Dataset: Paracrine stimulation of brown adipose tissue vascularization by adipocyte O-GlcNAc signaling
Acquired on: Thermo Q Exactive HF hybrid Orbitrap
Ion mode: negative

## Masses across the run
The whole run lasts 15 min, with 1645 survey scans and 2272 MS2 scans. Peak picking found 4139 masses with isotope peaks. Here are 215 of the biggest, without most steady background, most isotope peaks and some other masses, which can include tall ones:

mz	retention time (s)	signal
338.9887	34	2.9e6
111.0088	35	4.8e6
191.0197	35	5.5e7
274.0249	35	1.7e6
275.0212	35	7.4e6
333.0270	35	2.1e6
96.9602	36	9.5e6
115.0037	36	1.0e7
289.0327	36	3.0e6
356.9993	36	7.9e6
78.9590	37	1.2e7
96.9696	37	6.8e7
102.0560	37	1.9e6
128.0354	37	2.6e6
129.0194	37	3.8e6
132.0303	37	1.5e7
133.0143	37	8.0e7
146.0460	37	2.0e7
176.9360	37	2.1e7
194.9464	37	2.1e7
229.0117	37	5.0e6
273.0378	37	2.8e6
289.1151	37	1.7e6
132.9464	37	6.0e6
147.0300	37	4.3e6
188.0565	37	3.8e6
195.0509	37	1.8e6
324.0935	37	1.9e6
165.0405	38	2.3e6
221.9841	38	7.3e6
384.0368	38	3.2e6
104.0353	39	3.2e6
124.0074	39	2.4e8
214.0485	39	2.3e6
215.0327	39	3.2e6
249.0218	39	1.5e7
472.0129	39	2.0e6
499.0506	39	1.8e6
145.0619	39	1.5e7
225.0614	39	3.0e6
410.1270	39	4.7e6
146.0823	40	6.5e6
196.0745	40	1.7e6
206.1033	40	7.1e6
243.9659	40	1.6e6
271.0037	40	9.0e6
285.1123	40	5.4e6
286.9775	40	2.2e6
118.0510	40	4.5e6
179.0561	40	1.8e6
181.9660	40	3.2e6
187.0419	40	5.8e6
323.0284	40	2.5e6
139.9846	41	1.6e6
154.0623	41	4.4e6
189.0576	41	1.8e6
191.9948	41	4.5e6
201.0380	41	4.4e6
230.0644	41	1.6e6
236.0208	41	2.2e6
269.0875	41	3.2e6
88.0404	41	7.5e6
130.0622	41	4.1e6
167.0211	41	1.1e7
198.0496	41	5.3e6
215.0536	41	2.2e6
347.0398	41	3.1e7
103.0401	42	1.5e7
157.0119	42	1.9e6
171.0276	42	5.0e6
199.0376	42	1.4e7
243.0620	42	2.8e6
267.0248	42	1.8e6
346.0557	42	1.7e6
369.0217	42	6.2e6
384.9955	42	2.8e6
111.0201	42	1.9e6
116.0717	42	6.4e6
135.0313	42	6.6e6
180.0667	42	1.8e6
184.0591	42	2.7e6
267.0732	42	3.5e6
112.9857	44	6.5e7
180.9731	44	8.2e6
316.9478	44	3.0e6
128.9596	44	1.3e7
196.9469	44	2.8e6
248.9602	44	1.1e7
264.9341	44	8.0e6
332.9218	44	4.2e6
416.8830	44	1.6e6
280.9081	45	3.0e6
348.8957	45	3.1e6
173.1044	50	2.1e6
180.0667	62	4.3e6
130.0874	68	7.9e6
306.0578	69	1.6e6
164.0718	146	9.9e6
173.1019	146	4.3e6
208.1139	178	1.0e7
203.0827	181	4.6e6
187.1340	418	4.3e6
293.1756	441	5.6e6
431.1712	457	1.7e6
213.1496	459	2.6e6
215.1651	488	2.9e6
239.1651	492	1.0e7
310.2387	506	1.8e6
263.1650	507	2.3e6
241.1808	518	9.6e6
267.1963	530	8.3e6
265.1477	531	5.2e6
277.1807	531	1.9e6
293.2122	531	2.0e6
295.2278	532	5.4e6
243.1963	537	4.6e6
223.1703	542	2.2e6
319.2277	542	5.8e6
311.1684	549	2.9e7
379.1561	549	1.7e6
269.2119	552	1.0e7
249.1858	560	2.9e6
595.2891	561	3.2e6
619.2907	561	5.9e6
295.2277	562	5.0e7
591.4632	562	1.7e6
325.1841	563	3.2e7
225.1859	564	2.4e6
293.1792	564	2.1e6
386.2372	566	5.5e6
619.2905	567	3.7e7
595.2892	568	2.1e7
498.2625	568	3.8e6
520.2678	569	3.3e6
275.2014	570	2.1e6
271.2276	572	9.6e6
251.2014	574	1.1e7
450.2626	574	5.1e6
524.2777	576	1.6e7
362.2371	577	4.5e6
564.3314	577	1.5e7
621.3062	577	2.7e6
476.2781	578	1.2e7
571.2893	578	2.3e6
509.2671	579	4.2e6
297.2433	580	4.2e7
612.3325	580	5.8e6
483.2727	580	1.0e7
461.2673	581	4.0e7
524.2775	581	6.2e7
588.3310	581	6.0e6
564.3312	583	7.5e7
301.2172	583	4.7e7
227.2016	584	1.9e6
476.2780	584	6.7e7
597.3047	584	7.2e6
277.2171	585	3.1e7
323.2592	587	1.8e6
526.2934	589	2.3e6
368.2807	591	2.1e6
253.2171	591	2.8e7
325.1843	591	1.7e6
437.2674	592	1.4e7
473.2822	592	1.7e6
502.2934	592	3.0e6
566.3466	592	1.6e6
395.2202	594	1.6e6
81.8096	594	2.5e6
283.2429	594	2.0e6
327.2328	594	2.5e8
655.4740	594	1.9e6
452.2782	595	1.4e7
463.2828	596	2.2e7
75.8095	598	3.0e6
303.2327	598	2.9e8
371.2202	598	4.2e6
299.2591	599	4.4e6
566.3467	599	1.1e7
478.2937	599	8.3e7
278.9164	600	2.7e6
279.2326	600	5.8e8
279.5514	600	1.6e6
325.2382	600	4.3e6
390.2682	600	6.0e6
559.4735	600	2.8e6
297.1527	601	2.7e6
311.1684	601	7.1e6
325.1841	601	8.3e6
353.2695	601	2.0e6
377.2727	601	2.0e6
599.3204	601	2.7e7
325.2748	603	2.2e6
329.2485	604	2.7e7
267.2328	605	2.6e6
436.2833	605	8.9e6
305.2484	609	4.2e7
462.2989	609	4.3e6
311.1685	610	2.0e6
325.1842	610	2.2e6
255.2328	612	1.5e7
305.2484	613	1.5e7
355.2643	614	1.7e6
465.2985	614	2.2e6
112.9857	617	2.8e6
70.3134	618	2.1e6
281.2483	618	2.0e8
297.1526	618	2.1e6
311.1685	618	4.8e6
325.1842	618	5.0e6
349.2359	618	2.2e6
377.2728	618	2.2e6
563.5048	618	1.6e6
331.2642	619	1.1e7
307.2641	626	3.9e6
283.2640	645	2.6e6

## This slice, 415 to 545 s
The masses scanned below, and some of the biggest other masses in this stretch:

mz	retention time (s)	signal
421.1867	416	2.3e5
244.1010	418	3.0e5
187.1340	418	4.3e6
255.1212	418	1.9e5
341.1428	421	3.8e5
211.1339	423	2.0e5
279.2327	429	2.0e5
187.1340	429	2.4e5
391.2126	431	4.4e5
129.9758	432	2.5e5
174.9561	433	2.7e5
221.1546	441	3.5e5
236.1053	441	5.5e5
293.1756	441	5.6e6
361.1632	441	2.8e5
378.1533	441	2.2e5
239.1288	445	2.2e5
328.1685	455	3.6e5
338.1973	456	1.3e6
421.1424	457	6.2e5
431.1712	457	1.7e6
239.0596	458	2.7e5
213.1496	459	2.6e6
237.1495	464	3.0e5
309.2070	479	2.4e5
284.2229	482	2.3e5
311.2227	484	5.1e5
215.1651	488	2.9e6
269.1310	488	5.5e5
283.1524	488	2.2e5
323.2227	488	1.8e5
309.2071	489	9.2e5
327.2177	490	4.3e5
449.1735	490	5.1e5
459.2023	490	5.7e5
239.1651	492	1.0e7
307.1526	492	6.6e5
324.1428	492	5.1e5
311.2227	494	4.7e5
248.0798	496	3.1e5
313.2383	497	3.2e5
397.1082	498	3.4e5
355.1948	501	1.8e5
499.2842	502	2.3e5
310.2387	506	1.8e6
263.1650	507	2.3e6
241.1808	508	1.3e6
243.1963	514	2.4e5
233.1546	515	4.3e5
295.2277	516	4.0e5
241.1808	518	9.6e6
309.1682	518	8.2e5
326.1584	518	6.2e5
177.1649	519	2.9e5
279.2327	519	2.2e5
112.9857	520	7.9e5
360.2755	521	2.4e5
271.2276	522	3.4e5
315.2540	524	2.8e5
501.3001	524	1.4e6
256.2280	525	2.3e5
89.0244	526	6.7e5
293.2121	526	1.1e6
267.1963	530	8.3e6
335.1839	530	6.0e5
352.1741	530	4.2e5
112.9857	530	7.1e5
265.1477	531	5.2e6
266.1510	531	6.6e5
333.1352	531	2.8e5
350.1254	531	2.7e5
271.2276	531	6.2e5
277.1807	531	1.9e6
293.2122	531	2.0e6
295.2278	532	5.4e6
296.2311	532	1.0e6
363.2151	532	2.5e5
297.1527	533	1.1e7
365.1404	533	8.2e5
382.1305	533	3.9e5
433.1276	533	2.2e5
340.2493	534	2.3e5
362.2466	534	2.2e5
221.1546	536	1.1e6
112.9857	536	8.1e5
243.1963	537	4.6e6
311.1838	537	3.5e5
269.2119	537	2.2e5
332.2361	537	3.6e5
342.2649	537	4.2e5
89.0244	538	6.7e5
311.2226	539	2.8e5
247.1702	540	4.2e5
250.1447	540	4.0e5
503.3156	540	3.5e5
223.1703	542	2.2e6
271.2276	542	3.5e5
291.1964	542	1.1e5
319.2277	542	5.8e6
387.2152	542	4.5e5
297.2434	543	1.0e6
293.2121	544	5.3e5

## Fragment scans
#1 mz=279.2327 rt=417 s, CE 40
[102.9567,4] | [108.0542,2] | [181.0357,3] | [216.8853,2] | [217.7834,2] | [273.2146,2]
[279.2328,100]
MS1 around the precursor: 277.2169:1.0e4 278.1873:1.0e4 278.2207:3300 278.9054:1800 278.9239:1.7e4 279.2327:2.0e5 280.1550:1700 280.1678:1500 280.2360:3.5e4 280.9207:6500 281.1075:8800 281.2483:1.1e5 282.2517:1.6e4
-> Ion formula probably C18H31O2-.

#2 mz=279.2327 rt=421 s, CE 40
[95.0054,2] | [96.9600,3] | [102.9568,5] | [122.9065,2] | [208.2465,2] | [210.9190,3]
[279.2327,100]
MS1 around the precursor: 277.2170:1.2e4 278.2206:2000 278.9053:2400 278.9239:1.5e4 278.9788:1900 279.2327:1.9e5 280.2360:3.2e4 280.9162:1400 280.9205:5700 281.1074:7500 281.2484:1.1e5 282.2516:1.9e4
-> Ion formula probably C18H31O2-.

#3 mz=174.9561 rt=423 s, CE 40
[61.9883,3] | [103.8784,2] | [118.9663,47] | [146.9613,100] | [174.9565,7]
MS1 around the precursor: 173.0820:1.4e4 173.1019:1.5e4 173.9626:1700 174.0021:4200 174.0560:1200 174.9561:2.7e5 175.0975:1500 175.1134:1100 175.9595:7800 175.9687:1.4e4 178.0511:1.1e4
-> Likely inorganic or metal-containing ion.

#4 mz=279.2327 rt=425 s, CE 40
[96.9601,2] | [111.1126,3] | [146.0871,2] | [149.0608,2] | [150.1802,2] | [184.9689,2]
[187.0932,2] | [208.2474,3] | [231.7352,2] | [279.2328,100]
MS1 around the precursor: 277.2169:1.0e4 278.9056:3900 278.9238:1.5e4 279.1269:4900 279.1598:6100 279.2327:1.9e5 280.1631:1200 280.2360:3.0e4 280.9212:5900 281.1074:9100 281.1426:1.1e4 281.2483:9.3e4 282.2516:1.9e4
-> Ion formula probably C18H31O2-.

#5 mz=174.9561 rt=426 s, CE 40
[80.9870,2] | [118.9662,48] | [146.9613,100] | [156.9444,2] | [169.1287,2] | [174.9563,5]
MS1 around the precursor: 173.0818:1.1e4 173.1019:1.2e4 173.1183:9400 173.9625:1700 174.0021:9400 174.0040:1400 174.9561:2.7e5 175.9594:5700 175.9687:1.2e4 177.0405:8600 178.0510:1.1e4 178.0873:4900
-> Likely inorganic or metal-containing ion.

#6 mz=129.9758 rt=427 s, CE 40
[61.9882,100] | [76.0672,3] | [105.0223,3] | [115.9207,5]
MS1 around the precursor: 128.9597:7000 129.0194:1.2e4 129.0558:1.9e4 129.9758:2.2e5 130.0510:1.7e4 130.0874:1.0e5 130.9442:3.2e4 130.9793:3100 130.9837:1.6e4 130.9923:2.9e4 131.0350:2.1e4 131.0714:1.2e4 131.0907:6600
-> Likely inorganic or metal-containing ion. This scan alone may not settle the call.

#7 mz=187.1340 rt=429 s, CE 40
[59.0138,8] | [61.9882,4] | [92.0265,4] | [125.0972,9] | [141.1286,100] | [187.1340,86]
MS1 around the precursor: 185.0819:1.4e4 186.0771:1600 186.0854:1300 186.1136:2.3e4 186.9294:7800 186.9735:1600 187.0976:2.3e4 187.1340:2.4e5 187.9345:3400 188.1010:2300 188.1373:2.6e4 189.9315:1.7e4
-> The ion is C10H19O3-.
Assigned peaks:
187.1340 C10H19O3- (precursor)
141.1286 C9H17O-
125.0972 C8H13O-
59.0138 C2H3O2-

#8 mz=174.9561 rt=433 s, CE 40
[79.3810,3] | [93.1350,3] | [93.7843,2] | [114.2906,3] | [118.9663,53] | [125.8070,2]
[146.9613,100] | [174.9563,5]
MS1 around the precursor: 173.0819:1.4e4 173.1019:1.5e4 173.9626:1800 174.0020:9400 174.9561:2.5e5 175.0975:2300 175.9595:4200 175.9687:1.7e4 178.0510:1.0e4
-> Likely calcium adduct ion: CaC3H3O6-. This scan alone may not settle the call.

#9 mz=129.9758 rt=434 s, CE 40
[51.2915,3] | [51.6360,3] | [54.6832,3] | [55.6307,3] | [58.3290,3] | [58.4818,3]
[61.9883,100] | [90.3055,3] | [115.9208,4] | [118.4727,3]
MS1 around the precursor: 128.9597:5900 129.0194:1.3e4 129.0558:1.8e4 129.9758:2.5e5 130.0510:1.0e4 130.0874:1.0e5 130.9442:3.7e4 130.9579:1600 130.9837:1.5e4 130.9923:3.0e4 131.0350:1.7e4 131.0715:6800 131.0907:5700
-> Likely inorganic or metal-containing ion.

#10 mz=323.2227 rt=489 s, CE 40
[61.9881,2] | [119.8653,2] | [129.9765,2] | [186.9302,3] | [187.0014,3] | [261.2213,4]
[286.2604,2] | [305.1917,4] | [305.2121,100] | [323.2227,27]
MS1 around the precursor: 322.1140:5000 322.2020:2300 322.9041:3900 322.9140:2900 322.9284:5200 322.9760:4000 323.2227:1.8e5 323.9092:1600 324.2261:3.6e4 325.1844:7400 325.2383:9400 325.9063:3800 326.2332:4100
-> The ion is C19H31O4-. This scan alone may not settle the call.
Assigned peaks:
323.2227 C19H31O4- (precursor)
305.2121 C19H29O3-

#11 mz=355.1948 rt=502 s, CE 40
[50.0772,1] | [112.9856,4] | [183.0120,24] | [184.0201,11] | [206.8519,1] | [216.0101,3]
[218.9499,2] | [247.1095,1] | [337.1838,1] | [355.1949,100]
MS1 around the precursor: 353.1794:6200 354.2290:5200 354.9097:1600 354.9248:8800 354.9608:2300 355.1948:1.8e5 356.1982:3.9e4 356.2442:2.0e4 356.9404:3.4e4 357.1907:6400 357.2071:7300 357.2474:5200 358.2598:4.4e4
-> Formula candidates: C19H31O4S- 0.62. The first would be C19H32O4S as [M-H]-. Under C19H31O4S-: fragment formulas: 337.1838 C19H29O3S-, 183.0120 C8H7O3S-. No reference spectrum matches.

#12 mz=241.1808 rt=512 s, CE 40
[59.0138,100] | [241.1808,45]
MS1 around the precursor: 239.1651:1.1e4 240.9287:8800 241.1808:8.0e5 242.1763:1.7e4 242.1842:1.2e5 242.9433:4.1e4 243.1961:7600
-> The ion is C14H25O3-.
Assigned peaks:
241.1808 C14H25O3- (precursor)
59.0138 C2H3O2-

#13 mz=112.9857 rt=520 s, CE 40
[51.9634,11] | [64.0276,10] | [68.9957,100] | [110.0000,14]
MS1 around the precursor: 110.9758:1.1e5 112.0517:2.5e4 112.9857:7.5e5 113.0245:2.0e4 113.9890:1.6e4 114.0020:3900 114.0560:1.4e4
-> Tentatively Trifluoroacetic acid, O=C(O)C(F)(F)F (C2HF3O2, [M-H]-).
Possible structures for C2HF3O2 [M-H]- (probability):
0.60 Trifluoroacetic acid, O=C(O)C(F)(F)F
0.12 2,2-difluoro-2-hydroxyacetyl fluoride, O=C(F)C(O)(F)F
0.05 3,3,4-trifluorodioxetane, FC1OOC1(F)F
0.23 none of these
Assigned peaks:
68.9957 CF3-

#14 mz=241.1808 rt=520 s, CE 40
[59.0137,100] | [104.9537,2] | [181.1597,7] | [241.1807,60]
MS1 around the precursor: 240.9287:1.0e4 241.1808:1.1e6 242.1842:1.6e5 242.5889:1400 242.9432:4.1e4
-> The ion is C14H25O3-.
Assigned peaks:
241.1807 C14H25O3- (precursor)
181.1597 C12H21O-
59.0137 C2H3O2-

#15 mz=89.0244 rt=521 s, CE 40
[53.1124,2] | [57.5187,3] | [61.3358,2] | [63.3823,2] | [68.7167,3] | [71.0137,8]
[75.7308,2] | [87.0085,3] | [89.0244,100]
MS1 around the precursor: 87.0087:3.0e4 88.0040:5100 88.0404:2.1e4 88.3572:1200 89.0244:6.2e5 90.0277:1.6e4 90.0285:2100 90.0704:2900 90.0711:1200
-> The ion is C3H5O3-. This scan alone may not settle the call.

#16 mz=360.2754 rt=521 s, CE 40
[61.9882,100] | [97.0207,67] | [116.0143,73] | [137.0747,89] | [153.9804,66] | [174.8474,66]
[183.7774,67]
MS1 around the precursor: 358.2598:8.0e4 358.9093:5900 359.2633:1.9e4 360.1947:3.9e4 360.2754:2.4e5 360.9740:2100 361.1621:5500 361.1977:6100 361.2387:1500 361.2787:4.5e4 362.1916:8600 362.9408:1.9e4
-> Ion formula probably C19H38NO5-. Some main peaks are unassigned, so the spectrum may be mixed.

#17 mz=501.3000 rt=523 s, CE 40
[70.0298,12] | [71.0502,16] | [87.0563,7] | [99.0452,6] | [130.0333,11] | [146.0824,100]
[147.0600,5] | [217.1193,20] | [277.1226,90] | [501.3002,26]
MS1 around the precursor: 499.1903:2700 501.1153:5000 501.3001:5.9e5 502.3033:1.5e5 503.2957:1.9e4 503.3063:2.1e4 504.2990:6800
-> Formula candidates: C25H45N2O6S- 0.90. The first would be C25H46N2O6S as [M-H]-. Under C25H45N2O6S-: fragments: 277.1226 C11H21N2O4S-, 217.1193 C9H17N2O4-, 147.0600 C5H11N2OS-, 146.0824 C6H12NO3-, 130.0333 C5H8NOS-, 99.0452 C5H7O2-, 87.0563 C3H7N2O-, 71.0502 C4H7O-, 70.0298 C3H4NO-. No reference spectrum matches.

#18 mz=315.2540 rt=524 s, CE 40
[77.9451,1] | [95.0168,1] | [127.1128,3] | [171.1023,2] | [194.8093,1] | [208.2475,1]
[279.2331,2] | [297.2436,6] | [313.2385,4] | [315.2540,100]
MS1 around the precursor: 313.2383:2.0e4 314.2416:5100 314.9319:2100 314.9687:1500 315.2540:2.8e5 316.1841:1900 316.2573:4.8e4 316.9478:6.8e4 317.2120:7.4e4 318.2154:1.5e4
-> [M-H]- of C18H36O4; probably 9,10-Dihydroxystearic acid, CCCCCCCCC(O)C(O)CCCCCCCC(=O)O or a near isomer. Likely class: Fatty Acyls.
Assigned peaks:
315.2540 C18H35O4- (precursor)
297.2436 C18H33O3-
279.2331 C18H31O2-
171.1023 C9H15O3-
127.1128 C8H15O-

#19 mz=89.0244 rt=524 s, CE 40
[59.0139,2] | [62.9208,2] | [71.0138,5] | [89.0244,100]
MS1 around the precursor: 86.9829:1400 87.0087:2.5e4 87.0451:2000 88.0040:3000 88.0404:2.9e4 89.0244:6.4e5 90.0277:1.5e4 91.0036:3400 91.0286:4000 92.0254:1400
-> Ion C3H5O3-, likely [M-H]- of C3H6O3; structure open.
Assigned peaks:
89.0244 C3H5O3- (precursor)
71.0138 C3H3O2-
59.0139 C2H3O2-

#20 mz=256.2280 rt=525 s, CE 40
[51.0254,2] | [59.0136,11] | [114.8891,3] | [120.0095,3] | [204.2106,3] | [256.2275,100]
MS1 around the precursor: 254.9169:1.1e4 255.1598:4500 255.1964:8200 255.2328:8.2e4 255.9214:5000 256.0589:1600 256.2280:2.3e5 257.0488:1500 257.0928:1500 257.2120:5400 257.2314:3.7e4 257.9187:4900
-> Ion formula probably C15H30NO2-. This scan alone may not settle the call.

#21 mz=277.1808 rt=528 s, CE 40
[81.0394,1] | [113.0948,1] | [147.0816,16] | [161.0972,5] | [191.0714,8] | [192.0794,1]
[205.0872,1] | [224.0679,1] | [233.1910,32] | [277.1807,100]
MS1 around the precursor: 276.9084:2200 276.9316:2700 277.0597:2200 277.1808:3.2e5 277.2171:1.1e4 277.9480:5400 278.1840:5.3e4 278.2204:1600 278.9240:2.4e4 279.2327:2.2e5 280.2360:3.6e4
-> Ion C17H25O3-, likely [M-H]- of C17H26O3; structure open.
Assigned peaks:
277.1807 C17H25O3- (precursor)
233.1910 C16H25O-
191.0714 C11H11O3-
161.0972 C11H13O-
147.0816 C10H11O-

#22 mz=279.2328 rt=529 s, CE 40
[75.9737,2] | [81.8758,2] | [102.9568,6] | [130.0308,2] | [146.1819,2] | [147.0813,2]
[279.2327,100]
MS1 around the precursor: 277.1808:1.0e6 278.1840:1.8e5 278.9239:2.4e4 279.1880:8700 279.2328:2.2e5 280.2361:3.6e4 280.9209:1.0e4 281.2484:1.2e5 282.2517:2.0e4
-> Ion formula probably C18H31O2-. This scan alone may not settle the call.

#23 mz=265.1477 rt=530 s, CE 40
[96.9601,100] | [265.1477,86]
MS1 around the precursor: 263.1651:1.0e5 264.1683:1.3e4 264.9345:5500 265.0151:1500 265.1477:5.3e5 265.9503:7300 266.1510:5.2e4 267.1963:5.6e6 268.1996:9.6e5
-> [M-H]- of C12H26O4S; probably Dodecyl sulfate, CCCCCCCCCCCCOS(=O)(=O)O or a near isomer. Likely class: Organic sulfuric acids and derivatives.
Assigned peaks:
265.1477 C12H25O4S- (precursor)
96.9601 HO4S-

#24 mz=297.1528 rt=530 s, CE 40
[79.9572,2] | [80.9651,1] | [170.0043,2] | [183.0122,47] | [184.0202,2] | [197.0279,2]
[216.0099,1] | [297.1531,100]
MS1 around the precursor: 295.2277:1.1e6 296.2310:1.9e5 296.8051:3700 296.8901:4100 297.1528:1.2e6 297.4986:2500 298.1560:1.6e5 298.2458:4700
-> The ion is C16H25O3S-.
Assigned peaks:
297.1531 C16H25O3S- (precursor)
183.0122 C8H7O3S-

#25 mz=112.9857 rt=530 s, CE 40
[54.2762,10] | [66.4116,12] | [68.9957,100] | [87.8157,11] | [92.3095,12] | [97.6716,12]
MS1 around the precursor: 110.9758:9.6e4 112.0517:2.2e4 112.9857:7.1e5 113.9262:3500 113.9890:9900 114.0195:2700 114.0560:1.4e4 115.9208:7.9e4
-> [M-H]- of C2HF3O2, probably Trifluoroacetic acid, O=C(O)C(F)(F)F. Likely class: Carboxylic acids and derivatives. This scan alone may not settle the call.
Possible structures for C2HF3O2 [M-H]- (probability):
0.77 Trifluoroacetic acid, O=C(O)C(F)(F)F
0.23 none of these
Assigned peaks:
68.9957 CF3-

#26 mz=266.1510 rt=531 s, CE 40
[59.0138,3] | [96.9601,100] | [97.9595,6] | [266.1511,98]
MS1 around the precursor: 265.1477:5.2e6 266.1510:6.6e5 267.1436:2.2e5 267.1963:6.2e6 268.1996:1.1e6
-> [M-H]- of C12H26O4S; probably Dodecyl sulfate, CCCCCCCCCCCCOS(=O)(=O)O or a near isomer. The selected precursor is its M+1 isotope peak.

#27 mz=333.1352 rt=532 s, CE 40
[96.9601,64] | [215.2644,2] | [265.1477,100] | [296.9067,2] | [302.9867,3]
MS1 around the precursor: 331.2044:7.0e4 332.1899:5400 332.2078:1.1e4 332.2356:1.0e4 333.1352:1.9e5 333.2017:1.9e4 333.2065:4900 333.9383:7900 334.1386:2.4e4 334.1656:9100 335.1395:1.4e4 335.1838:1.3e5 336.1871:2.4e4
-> Elutes with scan 23, and the two masses fit one molecule, C12H26O4S, as [M-H]- there and [M-H+HCOONa]- here. [M-H+HCOONa]- of C12H26O4S; probably Dodecyl sulfate, CCCCCCCCCCCCOS(=O)(=O)O or a near isomer. This ion alone may not settle the call.
Assigned peaks:
265.1477 C12H25O4S-
96.9601 HO4S-

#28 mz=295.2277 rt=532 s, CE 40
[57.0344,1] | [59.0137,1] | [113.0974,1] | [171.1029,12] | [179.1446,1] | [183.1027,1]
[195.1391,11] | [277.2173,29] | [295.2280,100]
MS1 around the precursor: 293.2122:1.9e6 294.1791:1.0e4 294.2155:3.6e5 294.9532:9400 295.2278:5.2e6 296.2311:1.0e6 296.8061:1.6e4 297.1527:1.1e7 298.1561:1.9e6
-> A weak lead: FA 18:2;O, C18H32O3, [M-H]-.
Assigned peaks:
295.2280 C18H31O3- (precursor)
277.2173 C18H29O2-
195.1391 C12H19O2-
171.1029 C9H15O3-

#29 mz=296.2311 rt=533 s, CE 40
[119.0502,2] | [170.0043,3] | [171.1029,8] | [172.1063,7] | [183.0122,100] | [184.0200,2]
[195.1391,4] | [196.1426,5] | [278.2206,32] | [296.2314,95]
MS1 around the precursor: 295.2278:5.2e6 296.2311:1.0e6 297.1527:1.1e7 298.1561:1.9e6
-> The ion is C18H31O3-. The selected precursor is its M+1 isotope peak.

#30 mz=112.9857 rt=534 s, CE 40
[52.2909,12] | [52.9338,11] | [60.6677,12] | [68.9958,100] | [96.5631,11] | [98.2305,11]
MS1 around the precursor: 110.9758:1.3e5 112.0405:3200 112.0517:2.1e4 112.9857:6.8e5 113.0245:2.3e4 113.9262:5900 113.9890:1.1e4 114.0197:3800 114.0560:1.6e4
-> [M-H]- of C2HF3O2, probably Trifluoroacetic acid, O=C(O)C(F)(F)F. This scan alone may not settle the call.
Possible structures for C2HF3O2 [M-H]- (probability):
0.77 Trifluoroacetic acid, O=C(O)C(F)(F)F
0.23 none of these
Assigned peaks:
68.9958 CF3-

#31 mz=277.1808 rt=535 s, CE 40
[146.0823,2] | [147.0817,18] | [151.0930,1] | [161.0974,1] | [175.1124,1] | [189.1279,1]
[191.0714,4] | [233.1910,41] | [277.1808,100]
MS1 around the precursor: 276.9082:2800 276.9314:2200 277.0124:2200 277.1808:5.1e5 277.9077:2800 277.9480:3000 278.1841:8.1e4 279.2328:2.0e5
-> The ion is C17H25O3-.
Assigned peaks:
277.1808 C17H25O3- (precursor)
233.1910 C16H25O-
191.0714 C11H11O3-
147.0817 C10H11O-

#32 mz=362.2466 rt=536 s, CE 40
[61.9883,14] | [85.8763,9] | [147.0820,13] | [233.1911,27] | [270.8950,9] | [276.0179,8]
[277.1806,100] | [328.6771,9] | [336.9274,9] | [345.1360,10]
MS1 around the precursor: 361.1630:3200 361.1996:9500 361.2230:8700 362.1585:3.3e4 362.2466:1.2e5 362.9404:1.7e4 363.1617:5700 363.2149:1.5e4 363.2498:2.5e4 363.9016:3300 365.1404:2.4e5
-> Formula candidates: C18H37NO4P- 0.29; C19H37ClNO3- 0.22. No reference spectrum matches.

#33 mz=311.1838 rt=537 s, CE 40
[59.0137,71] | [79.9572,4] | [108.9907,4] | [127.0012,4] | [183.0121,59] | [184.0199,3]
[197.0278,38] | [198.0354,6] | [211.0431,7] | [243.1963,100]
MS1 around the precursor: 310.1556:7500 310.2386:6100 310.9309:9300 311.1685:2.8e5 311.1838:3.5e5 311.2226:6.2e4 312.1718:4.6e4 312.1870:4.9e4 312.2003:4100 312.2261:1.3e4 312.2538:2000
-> [M-H+HCOONa]- of C14H28O3; a weak lead is hydroxytetradecanoate, CCCCCCCCCCCC(O)CC(=O)O or something close to it. This ion alone may not settle the call. The spectrum may be mixed.
Assigned peaks:
243.1963 C14H27O3-
127.0012 C3H4NaO4-
108.9907 C3H2NaO3-
59.0137 C2H3O2-

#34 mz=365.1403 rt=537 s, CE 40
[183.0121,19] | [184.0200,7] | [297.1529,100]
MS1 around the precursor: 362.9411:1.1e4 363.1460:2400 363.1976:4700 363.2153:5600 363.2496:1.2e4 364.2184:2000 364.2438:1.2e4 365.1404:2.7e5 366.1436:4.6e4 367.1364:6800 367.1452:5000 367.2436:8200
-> Ion C17H26NaO5S-, likely [M-H+HCOONa]- of C16H26O3S; structure open. This ion alone may not settle the call.
Assigned peaks:
297.1529 C16H25O3S-
183.0121 C8H7O3S-

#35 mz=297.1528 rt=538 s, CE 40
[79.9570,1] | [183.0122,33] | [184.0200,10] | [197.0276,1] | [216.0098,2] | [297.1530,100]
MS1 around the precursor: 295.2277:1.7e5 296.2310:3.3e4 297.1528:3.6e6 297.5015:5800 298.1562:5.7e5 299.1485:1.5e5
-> Elutes with scan 34, and the two masses fit one molecule, C16H26O3S, as [M-H+HCOONa]- there and [M-H]- here. So this ion is probably C16H25O3S-.
Assigned peaks:
297.1530 C16H25O3S- (precursor)
184.0200 C8H8O3S-•
183.0122 C8H7O3S-

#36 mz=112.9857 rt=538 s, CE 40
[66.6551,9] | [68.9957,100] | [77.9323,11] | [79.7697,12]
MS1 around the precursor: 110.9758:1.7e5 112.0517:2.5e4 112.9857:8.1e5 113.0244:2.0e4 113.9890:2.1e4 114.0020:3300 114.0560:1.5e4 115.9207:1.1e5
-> Ion C2F3O2-, likely [M-H]- of C2HF3O2; structure open. This scan alone may not settle the call.
Possible structures for C2HF3O2 [M-H]- (probability):
0.44 Trifluoroacetic acid, O=C(O)C(F)(F)F
0.10 2,2-difluoro-2-hydroxyacetyl fluoride, O=C(F)C(O)(F)F
0.04 difluoromethyl carbonofluoridate, O=C(F)OC(F)F
0.42 none of these
Assigned peaks:
68.9957 CF3-

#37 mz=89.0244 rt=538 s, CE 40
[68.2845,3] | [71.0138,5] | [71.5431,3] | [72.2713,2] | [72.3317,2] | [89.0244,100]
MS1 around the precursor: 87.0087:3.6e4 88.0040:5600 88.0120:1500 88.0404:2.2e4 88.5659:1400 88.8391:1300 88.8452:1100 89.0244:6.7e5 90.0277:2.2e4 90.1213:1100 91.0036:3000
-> The ion is C3H5O3-. This scan alone may not settle the call.

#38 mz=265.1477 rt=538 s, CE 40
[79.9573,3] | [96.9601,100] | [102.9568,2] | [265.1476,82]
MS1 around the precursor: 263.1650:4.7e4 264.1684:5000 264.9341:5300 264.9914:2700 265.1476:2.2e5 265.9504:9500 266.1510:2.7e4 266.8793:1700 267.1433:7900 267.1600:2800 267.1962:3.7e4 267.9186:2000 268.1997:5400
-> Ion C12H25O4S-, likely [M-H]- of C12H26O4S; structure open.
Assigned peaks:
265.1476 C12H25O4S- (precursor)
96.9601 HO4S-

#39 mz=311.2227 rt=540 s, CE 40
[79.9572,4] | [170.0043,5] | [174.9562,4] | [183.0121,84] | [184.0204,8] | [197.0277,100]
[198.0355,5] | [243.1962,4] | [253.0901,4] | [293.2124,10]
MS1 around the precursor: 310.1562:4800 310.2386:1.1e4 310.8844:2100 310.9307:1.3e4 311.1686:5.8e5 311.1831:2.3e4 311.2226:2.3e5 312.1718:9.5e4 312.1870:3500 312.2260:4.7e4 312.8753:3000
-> Ion formula probably C18H31O4-. The spectrum may be mixed.

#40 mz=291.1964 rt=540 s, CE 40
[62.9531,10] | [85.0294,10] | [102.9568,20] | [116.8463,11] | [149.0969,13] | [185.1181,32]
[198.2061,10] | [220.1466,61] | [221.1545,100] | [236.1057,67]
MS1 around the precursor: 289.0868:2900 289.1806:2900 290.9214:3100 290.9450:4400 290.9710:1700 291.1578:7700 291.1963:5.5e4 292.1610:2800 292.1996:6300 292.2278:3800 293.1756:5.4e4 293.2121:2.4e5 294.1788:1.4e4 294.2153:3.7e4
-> Ion formula probably C18H27O3-.
Assigned peaks:
221.1545 C14H21O2-
220.1466 C14H20O2-•
185.1181 C10H17O3-
149.0969 C10H13O-
85.0294 C4H5O2-

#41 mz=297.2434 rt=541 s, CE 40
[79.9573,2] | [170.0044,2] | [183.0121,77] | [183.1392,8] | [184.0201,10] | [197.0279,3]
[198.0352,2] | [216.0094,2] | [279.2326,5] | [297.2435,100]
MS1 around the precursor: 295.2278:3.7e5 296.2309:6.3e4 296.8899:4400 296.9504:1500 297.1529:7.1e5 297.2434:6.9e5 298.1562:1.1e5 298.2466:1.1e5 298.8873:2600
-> Ion C18H33O3-, likely [M-H]- of C18H34O3; structure open. The spectrum may be mixed.

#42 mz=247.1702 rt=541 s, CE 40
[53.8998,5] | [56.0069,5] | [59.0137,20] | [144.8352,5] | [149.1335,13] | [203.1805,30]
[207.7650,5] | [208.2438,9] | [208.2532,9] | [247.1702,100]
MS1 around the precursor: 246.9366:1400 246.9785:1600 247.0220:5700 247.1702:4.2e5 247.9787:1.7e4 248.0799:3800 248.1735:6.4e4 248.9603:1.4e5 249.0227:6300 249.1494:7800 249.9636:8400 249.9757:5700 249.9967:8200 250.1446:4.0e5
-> The ion is C16H23O2-. This scan alone may not settle the call.
Assigned peaks:
247.1702 C16H23O2- (precursor)
203.1805 C15H23-
149.1335 C11H17-
59.0137 C2H3O2-

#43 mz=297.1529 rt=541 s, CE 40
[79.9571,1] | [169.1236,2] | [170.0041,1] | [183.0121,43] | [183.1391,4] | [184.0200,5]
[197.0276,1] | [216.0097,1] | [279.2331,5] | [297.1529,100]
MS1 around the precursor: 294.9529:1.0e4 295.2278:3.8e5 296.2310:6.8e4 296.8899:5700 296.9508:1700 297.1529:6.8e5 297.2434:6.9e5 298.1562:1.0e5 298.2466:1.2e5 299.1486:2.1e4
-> Elutes with scan 34, and the two masses fit one molecule, C16H26O3S, as [M-H+HCOONa]- there and [M-H]- here. The ion is then C16H25O3S-.
Possible structures for C16H26O3S [M-H]- (probability):
0.12 4-decan-3-ylbenzenesulfonic acid, CCCCCCCC(CC)c1ccc(S(=O)(=O)O)cc1
0.07 4-decan-2-ylbenzenesulfonic acid, CCCCCCCCC(C)c1ccc(S(=O)(=O)O)cc1
0.05 4-decylbenzenesulfonic acid, CCCCCCCCCCc1ccc(S(=O)(=O)O)cc1
0.04 4-decan-5-ylbenzenesulfonic acid, CCCCCC(CCCC)c1ccc(S(=O)(=O)O)cc1
0.04 C10-LAS, CCCCCCC(CCC)c1ccc(S(=O)(=O)O)cc1
0.68 none of these
Assigned peaks:
297.1529 C16H25O3S- (precursor)
184.0200 C8H8O3S-•
183.1391 C11H19O2-
183.0121 C8H7O3S-
169.1236 C10H17O2-

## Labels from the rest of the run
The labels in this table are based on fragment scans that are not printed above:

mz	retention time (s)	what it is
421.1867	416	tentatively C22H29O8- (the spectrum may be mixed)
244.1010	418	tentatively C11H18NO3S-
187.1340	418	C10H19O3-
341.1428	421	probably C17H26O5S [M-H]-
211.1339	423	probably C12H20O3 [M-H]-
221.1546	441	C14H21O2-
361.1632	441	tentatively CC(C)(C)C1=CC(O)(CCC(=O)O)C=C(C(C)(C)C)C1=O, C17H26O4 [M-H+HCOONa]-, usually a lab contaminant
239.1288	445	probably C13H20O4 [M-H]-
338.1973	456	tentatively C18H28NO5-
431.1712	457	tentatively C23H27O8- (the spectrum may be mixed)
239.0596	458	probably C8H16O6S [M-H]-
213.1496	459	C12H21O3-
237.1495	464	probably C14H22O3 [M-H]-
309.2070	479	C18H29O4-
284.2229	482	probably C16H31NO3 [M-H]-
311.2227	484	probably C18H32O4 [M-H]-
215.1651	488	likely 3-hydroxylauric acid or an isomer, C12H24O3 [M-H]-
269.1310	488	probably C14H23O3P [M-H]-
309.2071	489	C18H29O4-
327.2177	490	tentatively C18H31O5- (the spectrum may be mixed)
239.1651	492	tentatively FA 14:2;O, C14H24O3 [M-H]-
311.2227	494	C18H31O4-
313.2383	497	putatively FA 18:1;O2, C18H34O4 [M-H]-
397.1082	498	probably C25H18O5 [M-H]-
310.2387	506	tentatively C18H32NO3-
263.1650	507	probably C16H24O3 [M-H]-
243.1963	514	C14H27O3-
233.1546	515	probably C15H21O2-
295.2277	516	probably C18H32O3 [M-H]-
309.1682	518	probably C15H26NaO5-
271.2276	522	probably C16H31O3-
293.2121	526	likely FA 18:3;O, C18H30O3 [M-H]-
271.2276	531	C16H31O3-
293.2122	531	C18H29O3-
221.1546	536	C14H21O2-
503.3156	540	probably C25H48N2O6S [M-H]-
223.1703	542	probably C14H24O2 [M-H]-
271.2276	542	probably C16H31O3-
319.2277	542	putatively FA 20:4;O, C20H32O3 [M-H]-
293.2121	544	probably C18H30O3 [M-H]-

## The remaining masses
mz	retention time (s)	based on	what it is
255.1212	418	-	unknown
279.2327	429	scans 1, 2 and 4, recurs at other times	tentatively C18H31O2- (perhaps background, or a peak's tail)
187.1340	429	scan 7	C10H19O3-
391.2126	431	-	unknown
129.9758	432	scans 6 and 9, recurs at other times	probably an inorganic or metal-containing ion (perhaps background, or a peak's tail)
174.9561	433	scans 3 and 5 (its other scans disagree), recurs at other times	probably an inorganic or metal-containing ion (perhaps background, or a peak's tail)
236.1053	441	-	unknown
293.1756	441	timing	probably [M-H]- of the molecule that gives 361.1632 (tentatively CC(C)(C)C1=CC(O)(CCC(=O)O)C=C(C(C)(C)C)C1=O), usually a lab contaminant
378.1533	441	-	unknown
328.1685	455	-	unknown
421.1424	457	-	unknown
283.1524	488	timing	probably [M-H+HCOONa]- of the molecule that gives 215.1651 (likely 3-hydroxylauric acid or an isomer)
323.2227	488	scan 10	probably C19H31O4-
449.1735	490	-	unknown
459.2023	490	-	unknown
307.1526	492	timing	probably [M-H+HCOONa]- of the molecule that gives 239.1651 (tentatively FA 14:2;O)
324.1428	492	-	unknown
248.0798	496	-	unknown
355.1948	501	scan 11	unknown
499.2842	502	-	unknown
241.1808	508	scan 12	C14H25O3-
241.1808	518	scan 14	C14H25O3-
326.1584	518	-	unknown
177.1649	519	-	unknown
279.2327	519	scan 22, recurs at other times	tentatively C18H31O2- (perhaps background, or a peak's tail)
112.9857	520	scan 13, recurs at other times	tentatively Trifluoroacetic acid, C2HF3O2 [M-H]-, usually a lab contaminant (perhaps background, or a peak's tail)
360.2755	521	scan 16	tentatively C19H38NO5- (the spectrum may be mixed)
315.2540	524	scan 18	likely 9,10-Dihydroxystearic acid or an isomer, C18H36O4 [M-H]-
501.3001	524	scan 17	unknown
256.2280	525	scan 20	tentatively C15H30NO2-
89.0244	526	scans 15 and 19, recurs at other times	probably C3H6O3 [M-H]- (perhaps background, or a peak's tail)
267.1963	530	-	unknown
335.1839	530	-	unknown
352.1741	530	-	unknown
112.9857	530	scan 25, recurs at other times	likely Trifluoroacetic acid, C2HF3O2 [M-H]-, usually a lab contaminant (perhaps background, or a peak's tail)
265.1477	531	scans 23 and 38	likely Dodecyl sulfate or an isomer, C12H26O4S [M-H]-, usually a lab contaminant
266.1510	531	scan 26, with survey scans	probably an isotope peak of 265.1477
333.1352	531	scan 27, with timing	probably [M-H+HCOONa]- of the molecule that gives 265.1477 (likely Dodecyl sulfate or an isomer), usually a lab contaminant
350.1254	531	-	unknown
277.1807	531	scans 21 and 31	probably C17H26O3 [M-H]-
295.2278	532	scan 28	tentatively FA 18:2;O, C18H32O3 [M-H]-
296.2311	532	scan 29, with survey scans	probably an isotope peak of 295.2278
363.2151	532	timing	probably [M-H+HCOONa]- of the molecule that gives 295.2278 (tentatively FA 18:2;O)
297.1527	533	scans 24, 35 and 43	probably C16H26O3S [M-H]-
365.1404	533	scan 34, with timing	probably [M-H+HCOONa]- of the molecule that gives 297.1527 (C16H26O3S)
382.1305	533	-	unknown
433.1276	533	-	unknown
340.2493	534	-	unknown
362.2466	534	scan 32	unknown
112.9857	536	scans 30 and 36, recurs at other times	likely Trifluoroacetic acid, C2HF3O2 [M-H]-, usually a lab contaminant (perhaps background, or a peak's tail)
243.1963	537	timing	probably [M-H]- of the molecule that gives 311.1838 (tentatively hydroxytetradecanoate or an isomer)
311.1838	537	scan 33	tentatively hydroxytetradecanoate or an isomer, C14H28O3 [M-H+HCOONa]- (the spectrum may be mixed)
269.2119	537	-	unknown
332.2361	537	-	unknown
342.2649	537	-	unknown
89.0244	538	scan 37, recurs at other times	probably C3H5O3- (perhaps background, or a peak's tail)
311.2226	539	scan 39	tentatively C18H31O4- (the spectrum may be mixed)
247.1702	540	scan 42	probably C16H23O2-
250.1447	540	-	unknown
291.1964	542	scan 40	tentatively C18H27O3-
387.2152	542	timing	probably [M-H+HCOONa]- of the molecule that gives 319.2277 (putatively FA 20:4;O)
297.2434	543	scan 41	probably C18H34O3 [M-H]- (the spectrum may be mixed)

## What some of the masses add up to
- At 441 s, 2 masses probably come from one molecule, tentatively CC(C)(C)C1=CC(O)(CCC(=O)O)C=C(C(C)(C)C)C1=O (C17H26O4), usually a lab contaminant: 361.1632 [M-H+HCOONa]- and 293.1756 [M-H]-.
- At 488 s, 2 masses probably come from one molecule, likely 3-hydroxylauric acid or an isomer (C12H24O3): 215.1651 [M-H]- and 283.1524 [M-H+HCOONa]-.
- At 492 s, 2 masses probably come from one molecule, tentatively FA 14:2;O (C14H24O3): 239.1651 [M-H]- and 307.1526 [M-H+HCOONa]-.
- At 531 s, 2 masses probably come from one molecule, likely Dodecyl sulfate or an isomer (C12H26O4S), usually a lab contaminant: 265.1477 [M-H]- and 333.1352 [M-H+HCOONa]-.
- At 532 s, 2 masses probably come from one molecule, tentatively FA 18:2;O (C18H32O3): 295.2278 [M-H]- and 363.2151 [M-H+HCOONa]-.
- At 533 s, 2 masses probably come from one molecule, C16H26O3S: 297.1527 [M-H]- and 365.1404 [M-H+HCOONa]-.
- At 537 s, 2 masses probably come from one molecule, tentatively hydroxytetradecanoate or an isomer (C14H28O3): 311.1838 [M-H+HCOONa]- and 243.1963 [M-H]-.
- At 542 s, 2 masses probably come from one molecule, putatively FA 20:4;O (C20H32O3): 319.2277 [M-H]- and 387.2152 [M-H+HCOONa]-.